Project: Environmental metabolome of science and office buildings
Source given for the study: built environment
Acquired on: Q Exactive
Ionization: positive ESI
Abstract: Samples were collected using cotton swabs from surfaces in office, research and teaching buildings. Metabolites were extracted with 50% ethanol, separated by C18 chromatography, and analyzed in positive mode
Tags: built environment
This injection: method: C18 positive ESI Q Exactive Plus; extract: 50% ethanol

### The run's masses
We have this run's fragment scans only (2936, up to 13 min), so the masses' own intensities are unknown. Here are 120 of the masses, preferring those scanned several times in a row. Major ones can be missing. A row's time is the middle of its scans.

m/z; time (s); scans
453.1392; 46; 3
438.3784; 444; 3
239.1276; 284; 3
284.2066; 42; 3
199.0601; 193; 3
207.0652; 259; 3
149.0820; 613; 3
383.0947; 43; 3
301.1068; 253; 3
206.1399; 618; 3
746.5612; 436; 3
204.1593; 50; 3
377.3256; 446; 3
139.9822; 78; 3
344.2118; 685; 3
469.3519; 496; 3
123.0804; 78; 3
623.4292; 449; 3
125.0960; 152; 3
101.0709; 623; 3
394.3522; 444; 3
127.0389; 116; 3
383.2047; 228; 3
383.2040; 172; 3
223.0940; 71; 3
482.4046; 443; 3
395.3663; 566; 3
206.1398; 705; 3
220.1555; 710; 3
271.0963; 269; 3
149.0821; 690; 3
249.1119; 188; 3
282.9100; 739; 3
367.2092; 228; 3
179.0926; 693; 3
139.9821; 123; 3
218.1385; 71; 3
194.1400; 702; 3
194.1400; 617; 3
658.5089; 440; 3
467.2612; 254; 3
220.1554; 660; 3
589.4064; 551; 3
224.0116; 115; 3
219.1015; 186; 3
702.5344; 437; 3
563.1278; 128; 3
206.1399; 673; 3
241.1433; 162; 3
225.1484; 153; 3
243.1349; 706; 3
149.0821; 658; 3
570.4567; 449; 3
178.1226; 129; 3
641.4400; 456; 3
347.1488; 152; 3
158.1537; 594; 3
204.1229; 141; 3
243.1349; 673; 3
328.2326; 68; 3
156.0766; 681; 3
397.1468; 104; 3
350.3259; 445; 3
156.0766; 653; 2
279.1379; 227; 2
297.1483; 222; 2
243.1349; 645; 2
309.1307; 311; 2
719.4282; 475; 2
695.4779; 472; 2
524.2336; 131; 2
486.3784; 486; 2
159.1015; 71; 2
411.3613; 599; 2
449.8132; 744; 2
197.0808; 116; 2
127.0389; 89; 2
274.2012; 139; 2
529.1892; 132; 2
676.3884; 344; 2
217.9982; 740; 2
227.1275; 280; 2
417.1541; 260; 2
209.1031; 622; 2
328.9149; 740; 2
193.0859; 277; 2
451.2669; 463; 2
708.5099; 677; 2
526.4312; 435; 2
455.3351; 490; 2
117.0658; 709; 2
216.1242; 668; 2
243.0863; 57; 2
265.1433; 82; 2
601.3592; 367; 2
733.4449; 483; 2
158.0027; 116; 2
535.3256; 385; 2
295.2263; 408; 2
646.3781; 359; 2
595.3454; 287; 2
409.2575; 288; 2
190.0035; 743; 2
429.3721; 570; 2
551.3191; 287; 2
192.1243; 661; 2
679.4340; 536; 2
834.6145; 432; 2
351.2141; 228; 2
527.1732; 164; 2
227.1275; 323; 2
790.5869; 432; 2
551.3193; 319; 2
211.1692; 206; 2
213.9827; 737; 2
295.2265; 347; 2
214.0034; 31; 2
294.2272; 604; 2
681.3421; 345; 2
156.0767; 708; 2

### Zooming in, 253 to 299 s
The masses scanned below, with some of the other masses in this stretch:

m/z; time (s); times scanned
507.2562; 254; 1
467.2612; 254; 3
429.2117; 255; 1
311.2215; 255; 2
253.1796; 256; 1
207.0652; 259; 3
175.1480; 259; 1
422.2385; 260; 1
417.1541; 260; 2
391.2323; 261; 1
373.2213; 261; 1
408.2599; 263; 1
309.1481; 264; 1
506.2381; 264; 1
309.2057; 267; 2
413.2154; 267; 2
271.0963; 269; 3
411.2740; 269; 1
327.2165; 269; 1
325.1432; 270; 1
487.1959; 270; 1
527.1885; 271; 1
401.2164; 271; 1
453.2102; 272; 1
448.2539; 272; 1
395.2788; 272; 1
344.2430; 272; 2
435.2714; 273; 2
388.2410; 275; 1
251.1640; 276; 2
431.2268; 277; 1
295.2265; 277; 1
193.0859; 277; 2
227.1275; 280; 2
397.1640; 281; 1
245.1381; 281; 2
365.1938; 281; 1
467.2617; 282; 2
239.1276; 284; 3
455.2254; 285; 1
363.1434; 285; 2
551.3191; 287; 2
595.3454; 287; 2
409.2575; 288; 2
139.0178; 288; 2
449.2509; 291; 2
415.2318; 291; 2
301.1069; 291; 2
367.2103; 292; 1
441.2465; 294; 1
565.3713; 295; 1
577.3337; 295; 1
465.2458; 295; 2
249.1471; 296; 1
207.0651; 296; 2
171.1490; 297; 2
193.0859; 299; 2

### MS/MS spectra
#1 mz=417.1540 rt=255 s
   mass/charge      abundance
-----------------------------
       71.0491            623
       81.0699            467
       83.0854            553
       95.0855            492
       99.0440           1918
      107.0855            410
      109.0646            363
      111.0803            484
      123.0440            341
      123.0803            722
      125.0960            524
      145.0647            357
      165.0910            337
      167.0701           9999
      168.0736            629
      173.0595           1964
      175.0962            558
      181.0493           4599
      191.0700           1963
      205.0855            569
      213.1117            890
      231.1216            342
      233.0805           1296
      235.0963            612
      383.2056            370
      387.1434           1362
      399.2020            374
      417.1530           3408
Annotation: Composition C22H25O8+; not identified further. Confidence 0.96.
Peak assignments: 71.0491 = C4H7O+; 81.0699 = C6H9+; 83.0854 = C6H11+; 95.0855 = C7H11+; 99.0440 = C5H7O2+; 107.0855 = C8H11+; 111.0803 = C7H11O+; 167.0701 = C9H11O3+; 173.0595 = C11H9O2+; 175.0962 = C8H15O4+; 181.0493 = C9H9O4+; 191.0700 = C11H11O3+; 205.0855 = C12H13O3+; 213.1117 = C11H17O4+; 233.0805 = C13H13O4+; 235.0963 = C13H15O4+; 387.1434 = C21H23O7+; 417.1530 = C22H25O8+ (precursor)

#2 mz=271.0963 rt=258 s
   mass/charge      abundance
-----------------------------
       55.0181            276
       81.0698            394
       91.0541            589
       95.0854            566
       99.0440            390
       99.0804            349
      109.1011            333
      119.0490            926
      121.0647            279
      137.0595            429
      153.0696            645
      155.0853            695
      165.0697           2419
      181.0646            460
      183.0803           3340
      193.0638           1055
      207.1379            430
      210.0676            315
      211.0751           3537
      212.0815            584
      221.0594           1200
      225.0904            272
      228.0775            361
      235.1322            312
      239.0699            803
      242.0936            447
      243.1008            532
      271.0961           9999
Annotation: Composition C16H15O4+; not identified further. Confidence 1.00. Class: Stilbenes.
Peak assignments: 55.0181 = C3H3O+; 81.0698 = C6H9+; 91.0541 = C7H7+; 99.0440 = C5H7O2+; 119.0490 = C8H7O+; 121.0647 = C8H9O+; 137.0595 = C8H9O2+; 153.0696 = C12H9+; 155.0853 = C12H11+; 165.0697 = C13H9+; 181.0646 = C13H9O+; 183.0803 = C13H11O+; 193.0638 = C14H9O+; 211.0751 = C14H11O2+; 221.0594 = C15H9O2+; 225.0904 = C15H13O2+; 228.0775 = C14H12O3+•; 239.0699 = C15H11O3+; 242.0936 = C15H14O3+•; 243.1008 = C15H15O3+; 271.0961 = C16H15O4+ (precursor)

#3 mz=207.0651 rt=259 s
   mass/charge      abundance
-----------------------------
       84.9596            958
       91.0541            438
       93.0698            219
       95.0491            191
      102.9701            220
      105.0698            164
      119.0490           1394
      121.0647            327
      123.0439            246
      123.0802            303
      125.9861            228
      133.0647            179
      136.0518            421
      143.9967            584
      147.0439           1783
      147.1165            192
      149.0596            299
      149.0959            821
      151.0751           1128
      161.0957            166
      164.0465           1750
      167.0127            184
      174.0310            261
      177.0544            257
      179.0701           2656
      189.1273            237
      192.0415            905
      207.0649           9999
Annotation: Composition C11H11O4+; not identified further. Confidence 1.00.
Peak assignments: 91.0541 = C7H7+; 93.0698 = C7H9+; 95.0491 = C6H7O+; 105.0698 = C8H9+; 119.0490 = C8H7O+; 121.0647 = C8H9O+; 123.0439 = C7H7O2+; 133.0647 = C9H9O+; 136.0518 = C8H8O2+•; 147.0439 = C9H7O2+; 149.0596 = C9H9O2+; 151.0751 = C9H11O2+; 164.0465 = C9H8O3+•; 177.0544 = C10H9O3+; 179.0701 = C10H11O3+; 192.0415 = C10H8O4+•; 207.0649 = C11H11O4+ (precursor)

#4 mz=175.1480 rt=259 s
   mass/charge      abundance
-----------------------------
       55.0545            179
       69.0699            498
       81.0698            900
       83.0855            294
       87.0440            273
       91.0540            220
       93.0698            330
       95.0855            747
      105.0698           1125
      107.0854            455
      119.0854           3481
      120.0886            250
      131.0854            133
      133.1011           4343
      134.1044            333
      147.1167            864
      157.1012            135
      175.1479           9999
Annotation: Composition C13H19+; not identified further. Confidence 1.00.
Peak assignments: 55.0545 = C4H7+; 69.0699 = C5H9+; 81.0698 = C6H9+; 83.0855 = C6H11+; 91.0540 = C7H7+; 93.0698 = C7H9+; 95.0855 = C7H11+; 105.0698 = C8H9+; 107.0854 = C8H11+; 119.0854 = C9H11+; 133.1011 = C10H13+; 147.1167 = C11H15+; 175.1479 = C13H19+ (precursor)
Ranked candidates for C13H20O [M+H-H2O]+: 2,5,5-trimethyl-1,3,6,7-tetrahydronaphthalen-2-ol, CC1(O)CC=C2C(=CCCC2(C)C)C1, p=12%; CC1=CC2=CC(O)CC(C)(C)C2CC1 (in silico), p=3%; not listed, p=85%

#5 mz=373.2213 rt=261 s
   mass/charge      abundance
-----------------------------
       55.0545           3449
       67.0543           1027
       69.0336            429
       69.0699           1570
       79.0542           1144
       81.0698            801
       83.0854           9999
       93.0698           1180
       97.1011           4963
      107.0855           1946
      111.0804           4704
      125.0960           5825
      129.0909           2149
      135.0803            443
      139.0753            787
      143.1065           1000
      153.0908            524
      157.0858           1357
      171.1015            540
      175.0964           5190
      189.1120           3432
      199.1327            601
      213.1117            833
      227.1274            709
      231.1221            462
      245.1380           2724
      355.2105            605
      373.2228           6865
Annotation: Best ion formula, uncertain: C19H33O7+. Confidence 0.88.
Peak assignments: 55.0545 = C4H7+; 67.0543 = C5H7+; 69.0336 = C4H5O+; 69.0699 = C5H9+; 79.0542 = C6H7+; 81.0698 = C6H9+; 83.0854 = C6H11+; 93.0698 = C7H9+; 97.1011 = C7H13+; 107.0855 = C8H11+; 111.0804 = C7H11O+; 129.0909 = C7H13O2+; 135.0803 = C9H11O+; 139.0753 = C8H11O2+; 143.1065 = C8H15O2+; 153.0908 = C9H13O2+; 157.0858 = C8H13O3+; 171.1015 = C9H15O3+; 175.0964 = C8H15O4+; 189.1120 = C9H17O4+; 199.1327 = C11H19O3+; 213.1117 = C11H17O4+; 227.1274 = C12H19O4+; 231.1221 = C11H19O5+; 245.1380 = C12H21O5+; 355.2105 = C19H31O6+; 373.2228 = C19H33O7+ (precursor)

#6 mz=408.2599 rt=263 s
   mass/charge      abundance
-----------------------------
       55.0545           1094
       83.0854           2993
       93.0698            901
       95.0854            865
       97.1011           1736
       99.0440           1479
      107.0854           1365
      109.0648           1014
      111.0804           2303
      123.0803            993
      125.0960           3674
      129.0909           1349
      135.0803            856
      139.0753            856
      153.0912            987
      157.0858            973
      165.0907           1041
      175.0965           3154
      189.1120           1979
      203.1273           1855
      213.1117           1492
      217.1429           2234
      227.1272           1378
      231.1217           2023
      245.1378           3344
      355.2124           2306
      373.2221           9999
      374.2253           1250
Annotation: Ion C19H38NO8+, likely [M+NH4]+ of C19H34O8; structure open. Confidence 0.98.
Peak assignments: 55.0545 = C4H7+; 83.0854 = C6H11+; 93.0698 = C7H9+; 95.0854 = C7H11+; 97.1011 = C7H13+; 99.0440 = C5H7O2+; 107.0854 = C8H11+; 109.0648 = C7H9O+; 111.0804 = C7H11O+; 129.0909 = C7H13O2+; 135.0803 = C9H11O+; 139.0753 = C8H11O2+; 153.0912 = C9H13O2+; 157.0858 = C8H13O3+; 165.0907 = C10H13O2+; 175.0965 = C8H15O4+; 189.1120 = C9H17O4+; 203.1273 = C10H19O4+; 213.1117 = C11H17O4+; 217.1429 = C11H21O4+; 231.1217 = C11H19O5+; 245.1378 = C12H21O5+; 355.2124 = C19H31O6+; 373.2221 = C19H33O7+

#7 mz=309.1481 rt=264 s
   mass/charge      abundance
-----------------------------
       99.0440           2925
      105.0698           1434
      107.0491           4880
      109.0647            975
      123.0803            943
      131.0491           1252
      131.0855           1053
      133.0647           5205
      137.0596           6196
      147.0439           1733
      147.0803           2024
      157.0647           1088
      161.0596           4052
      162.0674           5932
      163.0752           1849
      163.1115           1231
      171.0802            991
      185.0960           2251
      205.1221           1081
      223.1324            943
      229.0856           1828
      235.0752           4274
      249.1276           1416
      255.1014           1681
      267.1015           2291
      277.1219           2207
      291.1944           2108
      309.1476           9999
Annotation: Composition C20H21O3+; not identified further. Confidence 0.97.
Peak assignments: 99.0440 = C5H7O2+; 105.0698 = C8H9+; 107.0491 = C7H7O+; 109.0647 = C7H9O+; 131.0491 = C9H7O+; 131.0855 = C10H11+; 133.0647 = C9H9O+; 137.0596 = C8H9O2+; 147.0439 = C9H7O2+; 147.0803 = C10H11O+; 157.0647 = C11H9O+; 161.0596 = C10H9O2+; 162.0674 = C10H10O2+•; 163.0752 = C10H11O2+; 163.1115 = C11H15O+; 171.0802 = C12H11O+; 185.0960 = C13H13O+; 205.1221 = C13H17O2+; 229.0856 = C14H13O3+; 235.0752 = C16H11O2+; 249.1276 = C18H17O+; 255.1014 = C16H15O3+; 267.1015 = C17H15O3+; 277.1219 = C19H17O2+; 309.1476 = C20H21O3+ (precursor)

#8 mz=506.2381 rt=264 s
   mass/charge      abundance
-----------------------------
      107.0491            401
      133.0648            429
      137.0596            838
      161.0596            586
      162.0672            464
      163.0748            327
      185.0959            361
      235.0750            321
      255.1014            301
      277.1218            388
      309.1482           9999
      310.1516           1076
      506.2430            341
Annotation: Ion C26H36NO9+, likely [M+NH4]+ of C26H32O9; structure open. Confidence 0.97.
Peak assignments: 107.0491 = C7H7O+; 133.0648 = C9H9O+; 137.0596 = C8H9O2+; 161.0596 = C10H9O2+; 309.1482 = C20H21O3+; 506.2430 = C26H36NO9+ (precursor)

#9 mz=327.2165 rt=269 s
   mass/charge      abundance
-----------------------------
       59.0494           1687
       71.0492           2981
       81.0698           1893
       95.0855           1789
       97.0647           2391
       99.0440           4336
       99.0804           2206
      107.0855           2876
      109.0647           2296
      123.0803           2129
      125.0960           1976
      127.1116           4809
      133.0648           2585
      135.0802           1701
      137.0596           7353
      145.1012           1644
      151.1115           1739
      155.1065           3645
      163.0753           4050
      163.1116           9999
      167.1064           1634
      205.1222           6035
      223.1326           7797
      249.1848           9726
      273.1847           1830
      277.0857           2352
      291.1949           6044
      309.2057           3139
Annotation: Composition C18H31O5+; not identified further. Confidence 0.95.
Peak assignments: 59.0494 = C3H7O+; 71.0492 = C4H7O+; 81.0698 = C6H9+; 95.0855 = C7H11+; 97.0647 = C6H9O+; 99.0440 = C5H7O2+; 99.0804 = C6H11O+; 107.0855 = C8H11+; 109.0647 = C7H9O+; 127.1116 = C8H15O+; 133.0648 = C9H9O+; 135.0802 = C9H11O+; 137.0596 = C8H9O2+; 145.1012 = C11H13+; 151.1115 = C10H15O+; 155.1065 = C9H15O2+; 163.0753 = C10H11O2+; 163.1116 = C11H15O+; 167.1064 = C10H15O2+; 223.1326 = C13H19O3+; 249.1848 = C16H25O2+; 273.1847 = C18H25O2+; 291.1949 = C18H27O3+; 309.2057 = C18H29O4+

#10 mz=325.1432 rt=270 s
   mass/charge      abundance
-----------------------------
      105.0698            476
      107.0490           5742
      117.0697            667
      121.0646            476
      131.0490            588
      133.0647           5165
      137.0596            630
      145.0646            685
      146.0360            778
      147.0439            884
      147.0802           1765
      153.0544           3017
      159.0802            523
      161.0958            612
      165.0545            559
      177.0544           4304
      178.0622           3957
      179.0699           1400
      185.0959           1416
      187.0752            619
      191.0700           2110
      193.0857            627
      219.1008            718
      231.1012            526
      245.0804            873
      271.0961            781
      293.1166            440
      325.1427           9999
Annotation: Composition C20H21O4+; not identified further. Confidence 0.99.
Peak assignments: 105.0698 = C8H9+; 107.0490 = C7H7O+; 117.0697 = C9H9+; 121.0646 = C8H9O+; 131.0490 = C9H7O+; 133.0647 = C9H9O+; 137.0596 = C8H9O2+; 145.0646 = C10H9O+; 146.0360 = C9H6O2+•; 147.0439 = C9H7O2+; 147.0802 = C10H11O+; 153.0544 = C8H9O3+; 159.0802 = C11H11O+; 161.0958 = C11H13O+; 165.0545 = C9H9O3+; 177.0544 = C10H9O3+; 178.0622 = C10H10O3+•; 179.0699 = C10H11O3+; 185.0959 = C13H13O+; 187.0752 = C12H11O2+; 191.0700 = C11H11O3+; 193.0857 = C11H13O3+; 219.1008 = C13H15O3+; 231.1012 = C14H15O3+; 245.0804 = C14H13O4+; 271.0961 = C16H15O4+; 293.1166 = C19H17O3+; 325.1427 = C20H21O4+ (precursor)

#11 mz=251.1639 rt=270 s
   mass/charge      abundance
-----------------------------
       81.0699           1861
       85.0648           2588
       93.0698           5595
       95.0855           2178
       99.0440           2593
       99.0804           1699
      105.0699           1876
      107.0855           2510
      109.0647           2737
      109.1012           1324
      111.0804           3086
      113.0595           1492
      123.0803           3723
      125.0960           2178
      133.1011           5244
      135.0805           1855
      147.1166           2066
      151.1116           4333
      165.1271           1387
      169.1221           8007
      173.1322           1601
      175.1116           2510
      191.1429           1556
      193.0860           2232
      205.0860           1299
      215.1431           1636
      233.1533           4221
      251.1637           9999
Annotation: Composition C15H23O3+; not identified further. Confidence 1.00.
Peak assignments: 81.0699 = C6H9+; 85.0648 = C5H9O+; 93.0698 = C7H9+; 95.0855 = C7H11+; 99.0440 = C5H7O2+; 99.0804 = C6H11O+; 105.0699 = C8H9+; 107.0855 = C8H11+; 109.0647 = C7H9O+; 109.1012 = C8H13+; 111.0804 = C7H11O+; 113.0595 = C6H9O2+; 133.1011 = C10H13+; 135.0805 = C9H11O+; 147.1166 = C11H15+; 151.1116 = C10H15O+; 165.1271 = C11H17O+; 169.1221 = C10H17O2+; 173.1322 = C13H17+; 175.1116 = C12H15O+; 191.1429 = C13H19O+; 193.0860 = C11H13O3+; 215.1431 = C15H19O+; 233.1533 = C15H21O2+; 251.1637 = C15H23O3+ (precursor)

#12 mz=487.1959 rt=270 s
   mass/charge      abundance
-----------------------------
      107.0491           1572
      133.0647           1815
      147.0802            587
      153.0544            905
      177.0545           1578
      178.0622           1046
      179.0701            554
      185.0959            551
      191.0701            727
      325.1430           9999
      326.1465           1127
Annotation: Level 4: C26H31O9+.
Peak assignments: 107.0491 = C7H7O+; 133.0647 = C9H9O+; 147.0802 = C10H11O+; 153.0544 = C8H9O3+; 177.0545 = C10H9O3+; 178.0622 = C10H10O3+•; 179.0701 = C10H11O3+; 185.0959 = C13H13O+; 191.0701 = C11H11O3+; 325.1430 = C20H21O4+

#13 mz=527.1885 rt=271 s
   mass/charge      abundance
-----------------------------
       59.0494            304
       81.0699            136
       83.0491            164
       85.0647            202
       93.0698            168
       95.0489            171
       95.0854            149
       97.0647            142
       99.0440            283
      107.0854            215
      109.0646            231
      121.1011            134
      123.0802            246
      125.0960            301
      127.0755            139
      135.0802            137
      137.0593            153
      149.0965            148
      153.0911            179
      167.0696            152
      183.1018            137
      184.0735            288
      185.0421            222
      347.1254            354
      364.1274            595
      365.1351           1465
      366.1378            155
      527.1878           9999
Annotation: Ion C26H32NaO10+, likely [M+Na]+ of C26H32O10; structure open. Confidence 0.96.
Peak assignments: 59.0494 = C3H7O+; 81.0699 = C6H9+; 83.0491 = C5H7O+; 85.0647 = C5H9O+; 93.0698 = C7H9+; 95.0489 = C6H7O+; 95.0854 = C7H11+; 97.0647 = C6H9O+; 99.0440 = C5H7O2+; 107.0854 = C8H11+; 109.0646 = C7H9O+; 127.0755 = C7H11O2+; 135.0802 = C9H11O+; 137.0593 = C8H9O2+; 149.0965 = C10H13O+; 153.0911 = C9H13O2+; 167.0696 = C9H11O3+; 183.1018 = C10H15O3+; 185.0421 = C6H10NaO5+; 347.1254 = C20H20NaO4+; 364.1274 = C20H21NaO5+•; 365.1351 = C20H22NaO5+; 527.1878 = C26H32NaO10+ (precursor)

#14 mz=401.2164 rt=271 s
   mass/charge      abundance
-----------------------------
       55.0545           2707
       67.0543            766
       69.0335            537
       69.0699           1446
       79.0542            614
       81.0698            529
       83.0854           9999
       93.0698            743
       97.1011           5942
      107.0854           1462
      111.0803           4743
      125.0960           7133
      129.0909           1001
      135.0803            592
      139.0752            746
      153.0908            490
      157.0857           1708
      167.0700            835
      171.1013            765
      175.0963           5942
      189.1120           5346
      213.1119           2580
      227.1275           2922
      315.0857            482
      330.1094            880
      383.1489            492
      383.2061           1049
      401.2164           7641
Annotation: Best ion formula, uncertain: C20H33O8+. Confidence 0.70.
Peak assignments: 55.0545 = C4H7+; 67.0543 = C5H7+; 69.0335 = C4H5O+; 69.0699 = C5H9+; 79.0542 = C6H7+; 81.0698 = C6H9+; 83.0854 = C6H11+; 93.0698 = C7H9+; 97.1011 = C7H13+; 107.0854 = C8H11+; 111.0803 = C7H11O+; 129.0909 = C7H13O2+; 135.0803 = C9H11O+; 139.0752 = C8H11O2+; 153.0908 = C9H13O2+; 157.0857 = C8H13O3+; 167.0700 = C9H11O3+; 171.1013 = C9H15O3+; 175.0963 = C8H15O4+; 189.1120 = C9H17O4+; 213.1119 = C11H17O4+; 227.1275 = C12H19O4+; 383.2061 = C20H31O7+; 401.2164 = C20H33O8+ (precursor)

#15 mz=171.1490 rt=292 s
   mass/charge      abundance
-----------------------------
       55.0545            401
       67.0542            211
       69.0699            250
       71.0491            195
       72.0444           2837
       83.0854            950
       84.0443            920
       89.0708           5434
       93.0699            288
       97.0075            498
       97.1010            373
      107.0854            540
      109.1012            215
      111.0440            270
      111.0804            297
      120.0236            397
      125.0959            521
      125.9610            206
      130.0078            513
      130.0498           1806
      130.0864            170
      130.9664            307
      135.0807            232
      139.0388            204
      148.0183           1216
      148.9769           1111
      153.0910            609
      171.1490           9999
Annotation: Ion C9H19N2O+, likely [M+H]+ of C9H18N2O; structure open. Confidence 0.89.
Peak assignments: 55.0545 = C4H7+; 69.0699 = C5H9+; 72.0444 = C3H6NO+; 83.0854 = C6H11+; 84.0443 = C4H6NO+; 89.0708 = C3H9N2O+; 93.0699 = C7H9+; 97.1010 = C7H13+; 107.0854 = C8H11+; 111.0804 = C7H11O+; 171.1490 = C9H19N2O+ (precursor)
Ranked candidates for C9H18N2O [M+H]+: 3-Cyclohexyl-1,1-dimethylurea, CN(C)C(=O)NC1CCCCC1, p=14%; not listed, p=86%

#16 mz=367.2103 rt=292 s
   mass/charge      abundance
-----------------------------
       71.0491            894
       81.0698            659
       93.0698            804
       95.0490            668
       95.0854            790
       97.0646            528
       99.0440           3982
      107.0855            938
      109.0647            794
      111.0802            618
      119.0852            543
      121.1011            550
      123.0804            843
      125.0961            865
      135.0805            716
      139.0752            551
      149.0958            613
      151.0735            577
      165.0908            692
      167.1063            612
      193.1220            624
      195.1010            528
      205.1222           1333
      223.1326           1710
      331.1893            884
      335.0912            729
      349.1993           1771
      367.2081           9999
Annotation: Losses from the precursor: H2O to 349.1993, 2 H2O to 331.1893. Fragments with one fitting formula: 149.0958 C10H13O+, 135.0805 C9H11O+, 119.0852 C9H11+, 111.0802 C7H11O+, 109.0647 C7H9O+, 107.0855 C8H11+, 99.0440 C5H7O2+, 97.0646 C6H9O+, 95.0854 C7H11+, 95.0490 C6H7O+, 93.0698 C7H9+, 81.0698 C6H9+, 71.0491 C4H7O+.

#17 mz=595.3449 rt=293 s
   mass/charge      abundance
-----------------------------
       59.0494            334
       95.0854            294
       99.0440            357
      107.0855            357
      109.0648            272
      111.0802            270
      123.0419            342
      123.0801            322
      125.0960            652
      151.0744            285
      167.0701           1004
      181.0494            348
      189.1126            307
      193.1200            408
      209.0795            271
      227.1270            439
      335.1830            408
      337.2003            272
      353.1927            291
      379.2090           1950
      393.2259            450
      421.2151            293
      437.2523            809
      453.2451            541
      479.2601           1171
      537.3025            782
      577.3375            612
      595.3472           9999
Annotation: Ion C30H52NaO10+, likely [M+Na]+ of C30H52O10; structure open. Confidence 0.79.
Peak assignments: 59.0494 = C3H7O+; 95.0854 = C7H11+; 99.0440 = C5H7O2+; 107.0855 = C8H11+; 109.0648 = C7H9O+; 111.0802 = C7H11O+; 123.0419 = C5H8NaO2+; 151.0744 = C9H11O2+; 167.0701 = C9H11O3+; 181.0494 = C9H9O4+; 189.1126 = C9H17O4+; 193.1200 = C10H18NaO2+; 227.1270 = C12H19O4+; 335.1830 = C17H28NaO5+; 337.2003 = C19H29O5+; 353.1927 = C17H30NaO6+; 379.2090 = C19H32NaO6+; 393.2259 = C22H33O6+; 437.2523 = C24H37O7+; 453.2451 = C22H38NaO8+; 479.2601 = C24H40NaO8+; 537.3025 = C27H46NaO9+; 595.3472 = C30H52NaO10+ (precursor)

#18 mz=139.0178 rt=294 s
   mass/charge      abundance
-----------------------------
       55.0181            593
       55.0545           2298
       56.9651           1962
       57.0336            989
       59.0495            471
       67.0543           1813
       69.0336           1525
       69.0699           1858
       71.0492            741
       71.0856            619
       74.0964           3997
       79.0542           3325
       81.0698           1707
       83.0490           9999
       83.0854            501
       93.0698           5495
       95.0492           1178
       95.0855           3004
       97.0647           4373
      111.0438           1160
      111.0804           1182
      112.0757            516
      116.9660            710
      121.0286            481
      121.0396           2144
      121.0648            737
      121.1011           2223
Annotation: Fragments with one fitting formula: 55.0545 C4H7+.

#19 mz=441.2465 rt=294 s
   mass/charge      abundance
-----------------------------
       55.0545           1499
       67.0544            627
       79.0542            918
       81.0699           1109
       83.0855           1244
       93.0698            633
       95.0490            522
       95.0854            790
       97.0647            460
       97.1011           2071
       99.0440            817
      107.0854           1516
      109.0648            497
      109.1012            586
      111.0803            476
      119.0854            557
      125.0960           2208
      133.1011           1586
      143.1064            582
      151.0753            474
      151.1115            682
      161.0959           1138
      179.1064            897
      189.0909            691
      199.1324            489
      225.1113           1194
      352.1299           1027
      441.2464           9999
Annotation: Best ion formula, uncertain: C21H38NaO8+. Another ion of the same compound would help confirm this. Confidence 0.68.
Peak assignments: 55.0545 = C4H7+; 67.0544 = C5H7+; 79.0542 = C6H7+; 81.0699 = C6H9+; 83.0855 = C6H11+; 93.0698 = C7H9+; 95.0490 = C6H7O+; 95.0854 = C7H11+; 97.0647 = C6H9O+; 97.1011 = C7H13+; 99.0440 = C5H7O2+; 107.0854 = C8H11+; 109.0648 = C7H9O+; 109.1012 = C8H13+; 111.0803 = C7H11O+; 119.0854 = C9H11+; 133.1011 = C10H13+; 143.1064 = C8H15O2+; 151.0753 = C9H11O2+; 151.1115 = C10H15O+; 161.0959 = C11H13O+; 179.1064 = C11H15O2+; 189.0909 = C12H13O2+; 199.1324 = C11H19O3+; 225.1113 = C12H17O4+; 441.2464 = C21H38NaO8+ (precursor)

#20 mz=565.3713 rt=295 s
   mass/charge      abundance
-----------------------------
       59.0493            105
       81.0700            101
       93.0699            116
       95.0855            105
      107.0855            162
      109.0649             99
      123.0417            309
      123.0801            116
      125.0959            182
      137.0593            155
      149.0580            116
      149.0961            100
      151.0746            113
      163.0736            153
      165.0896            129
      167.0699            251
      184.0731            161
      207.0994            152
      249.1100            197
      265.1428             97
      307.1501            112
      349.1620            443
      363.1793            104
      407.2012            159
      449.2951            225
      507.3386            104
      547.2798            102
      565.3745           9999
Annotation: Fragments with one fitting formula: 149.0961 C10H13O+, 109.0649 C7H9O+, 107.0855 C8H11+, 95.0855 C7H11+, 93.0699 C7H9+, 81.0700 C6H9+, 59.0493 C3H7O+.

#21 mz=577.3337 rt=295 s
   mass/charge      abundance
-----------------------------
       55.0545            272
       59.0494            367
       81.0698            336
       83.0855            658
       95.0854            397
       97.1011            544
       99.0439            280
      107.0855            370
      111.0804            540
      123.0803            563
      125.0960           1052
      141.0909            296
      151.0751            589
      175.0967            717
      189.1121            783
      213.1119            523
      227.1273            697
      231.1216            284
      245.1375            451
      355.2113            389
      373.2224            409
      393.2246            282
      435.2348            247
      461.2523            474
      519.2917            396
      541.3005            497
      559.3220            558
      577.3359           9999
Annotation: Best ion formula, uncertain: C30H50NaO9+. Another ion of the same compound would help confirm this. Confidence 0.76.
Peak assignments: 55.0545 = C4H7+; 59.0494 = C3H7O+; 81.0698 = C6H9+; 83.0855 = C6H11+; 95.0854 = C7H11+; 97.1011 = C7H13+; 99.0439 = C5H7O2+; 107.0855 = C8H11+; 111.0804 = C7H11O+; 141.0909 = C8H13O2+; 151.0751 = C9H11O2+; 175.0967 = C8H15O4+; 189.1121 = C9H17O4+; 213.1119 = C11H17O4+; 227.1273 = C12H19O4+; 231.1216 = C11H19O5+; 245.1375 = C12H21O5+; 355.2113 = C19H31O6+; 373.2224 = C19H33O7+; 393.2246 = C20H34NaO6+; 435.2348 = C22H36NaO7+; 519.2917 = C27H44NaO8+; 559.3220 = C30H48NaO8+; 577.3359 = C30H50NaO9+ (precursor)

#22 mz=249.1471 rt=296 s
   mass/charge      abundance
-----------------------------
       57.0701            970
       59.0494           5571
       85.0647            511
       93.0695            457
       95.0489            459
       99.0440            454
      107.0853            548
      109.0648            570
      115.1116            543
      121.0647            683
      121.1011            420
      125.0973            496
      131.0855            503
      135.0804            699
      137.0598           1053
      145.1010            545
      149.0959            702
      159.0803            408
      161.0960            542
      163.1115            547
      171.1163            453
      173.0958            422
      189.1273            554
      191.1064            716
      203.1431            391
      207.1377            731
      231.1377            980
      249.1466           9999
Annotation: Losses from the precursor: H2O to 231.1377, C2H2O to 207.1377. Fragments with one fitting formula: 171.1163 C13H15+, 163.1115 C11H15O+, 149.0959 C10H13O+, 145.1010 C11H13+, 137.0598 C8H9O2+, 135.0804 C9H11O+, 131.0855 C10H11+, 121.0647 C8H9O+, 115.1116 C7H15O+, 109.0648 C7H9O+, 107.0853 C8H11+, 99.0440 C5H7O2+, 95.0489 C6H7O+, 93.0695 C7H9+, 85.0647 C5H9O+, 59.0494 C3H7O+, 57.0701 C4H9+.

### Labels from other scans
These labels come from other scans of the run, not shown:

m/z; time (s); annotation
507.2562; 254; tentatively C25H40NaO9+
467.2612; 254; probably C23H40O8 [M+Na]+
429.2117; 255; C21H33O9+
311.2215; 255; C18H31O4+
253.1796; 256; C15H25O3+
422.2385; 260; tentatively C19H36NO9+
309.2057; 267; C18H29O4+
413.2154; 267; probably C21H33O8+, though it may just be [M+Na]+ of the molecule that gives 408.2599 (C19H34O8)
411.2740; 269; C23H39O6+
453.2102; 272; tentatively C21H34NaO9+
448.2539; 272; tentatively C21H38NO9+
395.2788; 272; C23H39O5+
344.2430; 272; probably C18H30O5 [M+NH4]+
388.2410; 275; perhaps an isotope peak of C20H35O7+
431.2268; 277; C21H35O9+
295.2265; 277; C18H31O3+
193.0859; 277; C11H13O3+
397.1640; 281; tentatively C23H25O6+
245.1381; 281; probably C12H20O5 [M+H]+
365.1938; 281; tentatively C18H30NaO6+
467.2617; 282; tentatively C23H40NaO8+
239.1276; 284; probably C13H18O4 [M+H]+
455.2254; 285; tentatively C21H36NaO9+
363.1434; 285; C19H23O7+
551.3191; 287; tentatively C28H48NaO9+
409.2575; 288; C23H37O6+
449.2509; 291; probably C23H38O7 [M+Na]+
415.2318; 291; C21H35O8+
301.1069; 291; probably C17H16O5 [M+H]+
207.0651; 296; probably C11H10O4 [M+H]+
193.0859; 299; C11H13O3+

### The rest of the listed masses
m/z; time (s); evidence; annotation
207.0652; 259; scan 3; C11H11O4+
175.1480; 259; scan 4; C13H19+
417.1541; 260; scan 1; C22H25O8+
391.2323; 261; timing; probably [M+H]+ of the molecule that gives 408.2599 (C19H34O8)
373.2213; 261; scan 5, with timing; probably [M+H-H2O]+ of the molecule that gives 408.2599 (C19H34O8)
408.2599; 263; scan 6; probably C19H34O8 [M+NH4]+
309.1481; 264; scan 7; C20H21O3+
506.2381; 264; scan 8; probably C26H32O9 [M+NH4]+
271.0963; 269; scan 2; C16H15O4+
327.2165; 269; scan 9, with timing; probably [M+H]+ of the molecule that gives 344.2430 (C18H30O5)
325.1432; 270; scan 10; C20H21O4+
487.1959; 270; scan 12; C26H31O9+
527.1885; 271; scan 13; probably C26H32O10 [M+Na]+
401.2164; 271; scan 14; tentatively C20H33O8+
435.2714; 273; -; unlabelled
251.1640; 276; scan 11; C15H23O3+
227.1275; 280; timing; probably [M+H-H2O]+ of the molecule that gives 245.1381 (C12H20O5)
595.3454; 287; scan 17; probably C30H52O10 [M+Na]+
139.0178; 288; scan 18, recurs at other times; unlabelled (perhaps background, or a peak's tail)
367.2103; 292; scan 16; unlabelled
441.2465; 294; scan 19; tentatively C21H38NaO8+
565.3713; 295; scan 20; unlabelled
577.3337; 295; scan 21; tentatively C30H50NaO9+
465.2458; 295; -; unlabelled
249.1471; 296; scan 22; unlabelled
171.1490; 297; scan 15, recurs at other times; probably C9H18N2O [M+H]+ (perhaps background, or a peak's tail)

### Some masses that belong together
- At 263 s, 3 masses probably come from one molecule, C19H34O8: 408.2599 [M+NH4]+, 391.2323 [M+H]+ and 373.2213 [M+H-H2O]+.
- At 272 s, 2 masses probably come from one molecule, C18H30O5: 344.2430 [M+NH4]+ and 327.2165 [M+H]+.
- At 281 s, 2 masses probably come from one molecule, C12H20O5: 245.1381 [M+H]+ and 227.1275 [M+H-H2O]+.